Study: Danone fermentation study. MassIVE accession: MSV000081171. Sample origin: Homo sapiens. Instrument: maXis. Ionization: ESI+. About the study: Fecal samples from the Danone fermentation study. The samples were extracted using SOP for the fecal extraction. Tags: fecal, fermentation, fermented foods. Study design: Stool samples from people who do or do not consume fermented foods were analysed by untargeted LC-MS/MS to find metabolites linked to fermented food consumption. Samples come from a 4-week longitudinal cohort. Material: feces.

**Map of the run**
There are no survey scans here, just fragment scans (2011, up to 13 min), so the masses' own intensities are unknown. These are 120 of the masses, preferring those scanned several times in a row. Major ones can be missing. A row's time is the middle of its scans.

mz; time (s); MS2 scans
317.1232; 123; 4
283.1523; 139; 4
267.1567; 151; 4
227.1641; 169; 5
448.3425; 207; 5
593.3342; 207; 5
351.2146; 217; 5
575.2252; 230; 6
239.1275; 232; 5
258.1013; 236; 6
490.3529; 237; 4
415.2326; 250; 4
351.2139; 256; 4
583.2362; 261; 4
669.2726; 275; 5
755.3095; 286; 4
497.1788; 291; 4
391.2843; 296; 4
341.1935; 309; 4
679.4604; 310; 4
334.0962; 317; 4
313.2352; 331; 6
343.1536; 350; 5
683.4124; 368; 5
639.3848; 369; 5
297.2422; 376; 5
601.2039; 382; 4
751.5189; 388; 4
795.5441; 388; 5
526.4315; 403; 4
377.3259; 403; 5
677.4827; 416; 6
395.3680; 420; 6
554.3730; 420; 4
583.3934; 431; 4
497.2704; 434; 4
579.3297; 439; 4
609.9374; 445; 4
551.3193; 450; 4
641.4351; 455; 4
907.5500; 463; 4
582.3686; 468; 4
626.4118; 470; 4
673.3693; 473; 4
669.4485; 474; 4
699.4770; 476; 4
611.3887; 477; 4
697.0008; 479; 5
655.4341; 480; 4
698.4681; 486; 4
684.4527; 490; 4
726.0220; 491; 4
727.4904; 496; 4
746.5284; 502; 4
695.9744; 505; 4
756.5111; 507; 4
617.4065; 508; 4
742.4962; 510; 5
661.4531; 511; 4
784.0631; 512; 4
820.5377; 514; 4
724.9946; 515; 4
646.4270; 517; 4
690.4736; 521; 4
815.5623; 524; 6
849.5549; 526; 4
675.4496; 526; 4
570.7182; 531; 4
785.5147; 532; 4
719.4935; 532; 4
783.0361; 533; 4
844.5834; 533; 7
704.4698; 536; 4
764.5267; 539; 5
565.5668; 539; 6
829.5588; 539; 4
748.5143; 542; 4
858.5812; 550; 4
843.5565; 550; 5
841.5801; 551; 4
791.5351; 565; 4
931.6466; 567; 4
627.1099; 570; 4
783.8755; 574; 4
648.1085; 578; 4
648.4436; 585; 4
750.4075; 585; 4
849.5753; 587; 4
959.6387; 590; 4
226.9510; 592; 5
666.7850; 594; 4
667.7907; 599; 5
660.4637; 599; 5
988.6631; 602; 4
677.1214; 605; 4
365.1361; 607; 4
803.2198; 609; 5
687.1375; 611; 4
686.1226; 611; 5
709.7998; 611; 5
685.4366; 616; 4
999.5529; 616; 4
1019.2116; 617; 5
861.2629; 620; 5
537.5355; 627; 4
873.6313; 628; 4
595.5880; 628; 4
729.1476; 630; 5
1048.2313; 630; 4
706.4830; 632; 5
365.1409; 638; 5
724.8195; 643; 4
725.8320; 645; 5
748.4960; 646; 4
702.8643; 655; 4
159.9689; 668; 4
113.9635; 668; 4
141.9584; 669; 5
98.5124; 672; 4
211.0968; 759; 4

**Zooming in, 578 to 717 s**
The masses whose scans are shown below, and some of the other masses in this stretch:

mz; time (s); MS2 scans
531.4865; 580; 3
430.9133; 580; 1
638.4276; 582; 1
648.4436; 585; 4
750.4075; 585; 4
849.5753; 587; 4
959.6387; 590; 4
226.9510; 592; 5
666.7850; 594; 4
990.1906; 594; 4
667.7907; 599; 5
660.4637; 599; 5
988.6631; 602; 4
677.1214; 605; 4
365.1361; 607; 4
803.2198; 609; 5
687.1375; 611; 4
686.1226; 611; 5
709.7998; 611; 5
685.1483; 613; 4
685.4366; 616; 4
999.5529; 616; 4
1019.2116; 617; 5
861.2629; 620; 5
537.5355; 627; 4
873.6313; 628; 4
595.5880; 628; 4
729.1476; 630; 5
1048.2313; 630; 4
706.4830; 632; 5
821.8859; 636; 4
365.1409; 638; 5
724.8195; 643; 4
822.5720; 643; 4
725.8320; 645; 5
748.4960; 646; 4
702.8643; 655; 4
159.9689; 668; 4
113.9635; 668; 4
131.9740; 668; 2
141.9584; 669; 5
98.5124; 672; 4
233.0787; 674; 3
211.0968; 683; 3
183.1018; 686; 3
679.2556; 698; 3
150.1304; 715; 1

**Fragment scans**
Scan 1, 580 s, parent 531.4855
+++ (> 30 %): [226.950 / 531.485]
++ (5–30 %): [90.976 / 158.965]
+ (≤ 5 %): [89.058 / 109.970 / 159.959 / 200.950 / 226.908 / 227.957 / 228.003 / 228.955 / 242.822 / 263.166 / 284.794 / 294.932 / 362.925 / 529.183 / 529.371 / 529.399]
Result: Best ion formula, uncertain: C32H64N2NaO2+. This ion alone may not settle the call. Much of the strong signal is not assigned to this ion.

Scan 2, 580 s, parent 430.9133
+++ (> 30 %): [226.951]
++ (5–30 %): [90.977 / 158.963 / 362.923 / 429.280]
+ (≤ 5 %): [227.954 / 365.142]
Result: Reads as salt cluster ion. Confidence 0.80.

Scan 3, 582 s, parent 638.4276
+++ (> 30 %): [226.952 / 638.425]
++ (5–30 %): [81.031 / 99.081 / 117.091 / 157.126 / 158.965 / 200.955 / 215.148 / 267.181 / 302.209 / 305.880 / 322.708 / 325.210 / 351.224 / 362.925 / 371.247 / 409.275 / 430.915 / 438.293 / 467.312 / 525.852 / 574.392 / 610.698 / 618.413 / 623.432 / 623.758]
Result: By mass alone: 117.091 C6H13O2+, 99.081 C6H11O+.

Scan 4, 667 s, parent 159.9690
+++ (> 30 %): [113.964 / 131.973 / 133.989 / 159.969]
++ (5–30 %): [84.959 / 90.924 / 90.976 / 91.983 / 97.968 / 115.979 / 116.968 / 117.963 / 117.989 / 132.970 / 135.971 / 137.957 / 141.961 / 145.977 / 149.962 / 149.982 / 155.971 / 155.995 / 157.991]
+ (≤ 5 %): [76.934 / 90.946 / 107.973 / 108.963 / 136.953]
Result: Reads as inorganic or metal-containing ion. Confidence 0.80.

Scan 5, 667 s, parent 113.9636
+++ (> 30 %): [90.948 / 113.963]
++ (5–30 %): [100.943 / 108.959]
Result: Reads as inorganic or metal-containing ion. Confidence 0.80.

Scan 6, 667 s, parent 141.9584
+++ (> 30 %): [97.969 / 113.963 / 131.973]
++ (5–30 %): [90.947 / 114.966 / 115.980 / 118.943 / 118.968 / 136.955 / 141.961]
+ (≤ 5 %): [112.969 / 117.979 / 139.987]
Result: Reads as inorganic or metal-containing ion. Confidence 0.80.

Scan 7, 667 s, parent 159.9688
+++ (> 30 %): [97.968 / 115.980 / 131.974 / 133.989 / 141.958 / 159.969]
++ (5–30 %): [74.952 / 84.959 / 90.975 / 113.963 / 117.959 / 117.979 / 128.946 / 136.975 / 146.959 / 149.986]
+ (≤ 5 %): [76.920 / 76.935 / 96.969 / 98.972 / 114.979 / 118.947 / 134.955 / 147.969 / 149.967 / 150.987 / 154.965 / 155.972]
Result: Reads as inorganic or metal-containing ion. Confidence 0.80.

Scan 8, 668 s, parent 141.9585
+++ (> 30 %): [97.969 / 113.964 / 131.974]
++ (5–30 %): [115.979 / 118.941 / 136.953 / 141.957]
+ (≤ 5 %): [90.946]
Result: Reads as inorganic or metal-containing ion. Confidence 0.80.

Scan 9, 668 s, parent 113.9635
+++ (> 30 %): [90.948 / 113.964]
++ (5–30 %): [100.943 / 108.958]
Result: Reads as inorganic or metal-containing ion. Confidence 0.80.

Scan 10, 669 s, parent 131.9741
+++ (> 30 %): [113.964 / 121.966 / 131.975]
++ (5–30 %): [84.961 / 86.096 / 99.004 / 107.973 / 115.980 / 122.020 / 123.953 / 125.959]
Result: Reads as inorganic or metal-containing ion. Confidence 0.80.

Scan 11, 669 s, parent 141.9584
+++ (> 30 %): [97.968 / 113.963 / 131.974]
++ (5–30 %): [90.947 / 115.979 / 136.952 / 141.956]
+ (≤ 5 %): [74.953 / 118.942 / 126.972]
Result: Reads as inorganic or metal-containing ion. Confidence 0.80.

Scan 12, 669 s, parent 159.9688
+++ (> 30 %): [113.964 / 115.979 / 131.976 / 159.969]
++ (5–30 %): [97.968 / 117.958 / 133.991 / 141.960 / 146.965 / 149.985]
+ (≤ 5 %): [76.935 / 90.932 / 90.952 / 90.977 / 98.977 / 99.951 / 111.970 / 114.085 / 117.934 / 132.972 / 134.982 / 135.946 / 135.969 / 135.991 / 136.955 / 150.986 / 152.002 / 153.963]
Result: Reads as inorganic or metal-containing ion. Confidence 0.80.

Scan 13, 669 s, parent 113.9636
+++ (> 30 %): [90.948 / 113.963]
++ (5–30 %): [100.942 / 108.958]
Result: Reads as inorganic or metal-containing ion. Confidence 0.80.

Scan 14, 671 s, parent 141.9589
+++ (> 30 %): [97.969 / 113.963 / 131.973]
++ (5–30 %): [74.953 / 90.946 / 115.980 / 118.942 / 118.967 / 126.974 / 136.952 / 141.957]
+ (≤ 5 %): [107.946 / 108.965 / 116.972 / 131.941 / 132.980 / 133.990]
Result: Reads as inorganic or metal-containing ion. Confidence 0.80.

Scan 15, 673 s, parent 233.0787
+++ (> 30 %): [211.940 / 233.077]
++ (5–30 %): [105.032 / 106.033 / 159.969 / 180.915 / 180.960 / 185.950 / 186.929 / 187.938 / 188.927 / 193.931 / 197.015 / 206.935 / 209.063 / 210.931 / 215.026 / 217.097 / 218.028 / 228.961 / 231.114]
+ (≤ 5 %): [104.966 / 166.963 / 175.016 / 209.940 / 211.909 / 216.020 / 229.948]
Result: Best ion formula, uncertain: C11H14NaO4+. This ion alone may not settle the call.

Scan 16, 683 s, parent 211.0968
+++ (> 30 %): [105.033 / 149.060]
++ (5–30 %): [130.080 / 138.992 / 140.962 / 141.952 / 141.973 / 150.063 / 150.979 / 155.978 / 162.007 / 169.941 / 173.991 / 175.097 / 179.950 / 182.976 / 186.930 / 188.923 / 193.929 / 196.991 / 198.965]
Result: [M+H]+ of C11H14O4; best candidate, uncertain: 2-(2-Hydroxyethoxy)ethyl benzoate, O=C(OCCOCCO)c1ccccc1. Confidence 0.54.
Assigned peaks: 105.033 C7H5O+; 149.060 C9H9O2+ loss of C2H6O2
Structure candidates for C11H14O4 [M+H]+, most likely first: 2-(2-Hydroxyethoxy)ethyl benzoate, O=C(OCCOCCO)c1ccccc1: 0.54; not listed: 0.46

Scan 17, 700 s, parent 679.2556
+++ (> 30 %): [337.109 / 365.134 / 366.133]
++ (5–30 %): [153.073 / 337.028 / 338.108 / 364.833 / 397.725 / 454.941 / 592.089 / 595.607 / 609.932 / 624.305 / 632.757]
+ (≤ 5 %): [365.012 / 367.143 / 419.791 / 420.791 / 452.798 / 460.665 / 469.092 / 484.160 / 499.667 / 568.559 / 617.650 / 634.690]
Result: Formula candidates: C28H43N2O17+ 0.09.

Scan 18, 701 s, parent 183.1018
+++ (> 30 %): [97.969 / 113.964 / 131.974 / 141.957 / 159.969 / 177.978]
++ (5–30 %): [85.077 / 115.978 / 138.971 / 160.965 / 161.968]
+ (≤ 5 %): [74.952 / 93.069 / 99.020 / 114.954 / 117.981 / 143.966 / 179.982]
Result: Reads as inorganic or metal-containing ion. Confidence 0.80.

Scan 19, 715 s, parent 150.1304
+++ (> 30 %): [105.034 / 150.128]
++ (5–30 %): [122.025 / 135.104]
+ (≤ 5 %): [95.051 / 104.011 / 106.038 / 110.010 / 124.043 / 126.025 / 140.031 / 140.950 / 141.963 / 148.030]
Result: Best ion formula, uncertain: C10H16N+.

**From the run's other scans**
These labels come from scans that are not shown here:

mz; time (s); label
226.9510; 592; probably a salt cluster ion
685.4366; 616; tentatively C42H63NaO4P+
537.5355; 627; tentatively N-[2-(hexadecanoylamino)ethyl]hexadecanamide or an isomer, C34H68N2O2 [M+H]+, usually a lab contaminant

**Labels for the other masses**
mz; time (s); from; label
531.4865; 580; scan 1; tentatively C32H64N2NaO2+ (the spectrum may be mixed)
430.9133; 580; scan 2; probably a salt cluster ion
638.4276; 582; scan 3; unknown
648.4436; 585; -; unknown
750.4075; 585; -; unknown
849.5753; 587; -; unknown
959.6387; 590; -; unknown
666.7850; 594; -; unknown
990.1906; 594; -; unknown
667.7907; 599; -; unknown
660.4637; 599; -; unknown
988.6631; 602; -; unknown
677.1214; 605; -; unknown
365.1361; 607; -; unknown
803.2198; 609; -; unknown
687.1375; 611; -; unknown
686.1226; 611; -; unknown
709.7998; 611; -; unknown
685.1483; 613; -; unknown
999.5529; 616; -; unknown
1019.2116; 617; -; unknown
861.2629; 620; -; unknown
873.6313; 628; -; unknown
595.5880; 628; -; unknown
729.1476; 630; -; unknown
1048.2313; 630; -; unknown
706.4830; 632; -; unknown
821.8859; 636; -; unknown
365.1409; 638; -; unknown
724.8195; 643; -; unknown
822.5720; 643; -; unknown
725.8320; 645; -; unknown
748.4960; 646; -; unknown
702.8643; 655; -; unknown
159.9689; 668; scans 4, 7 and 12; probably an inorganic or metal-containing ion
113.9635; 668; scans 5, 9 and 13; probably an inorganic or metal-containing ion
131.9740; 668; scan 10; probably an inorganic or metal-containing ion
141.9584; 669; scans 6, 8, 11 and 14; probably an inorganic or metal-containing ion
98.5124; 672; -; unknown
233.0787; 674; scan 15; tentatively C11H14NaO4+
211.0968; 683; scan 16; tentatively 2-(2-Hydroxyethoxy)ethyl benzoate, C11H14O4 [M+H]+, usually a lab contaminant
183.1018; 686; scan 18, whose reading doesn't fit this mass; unknown
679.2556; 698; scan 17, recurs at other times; unknown (perhaps background, or a peak's tail)
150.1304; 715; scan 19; tentatively C10H16N+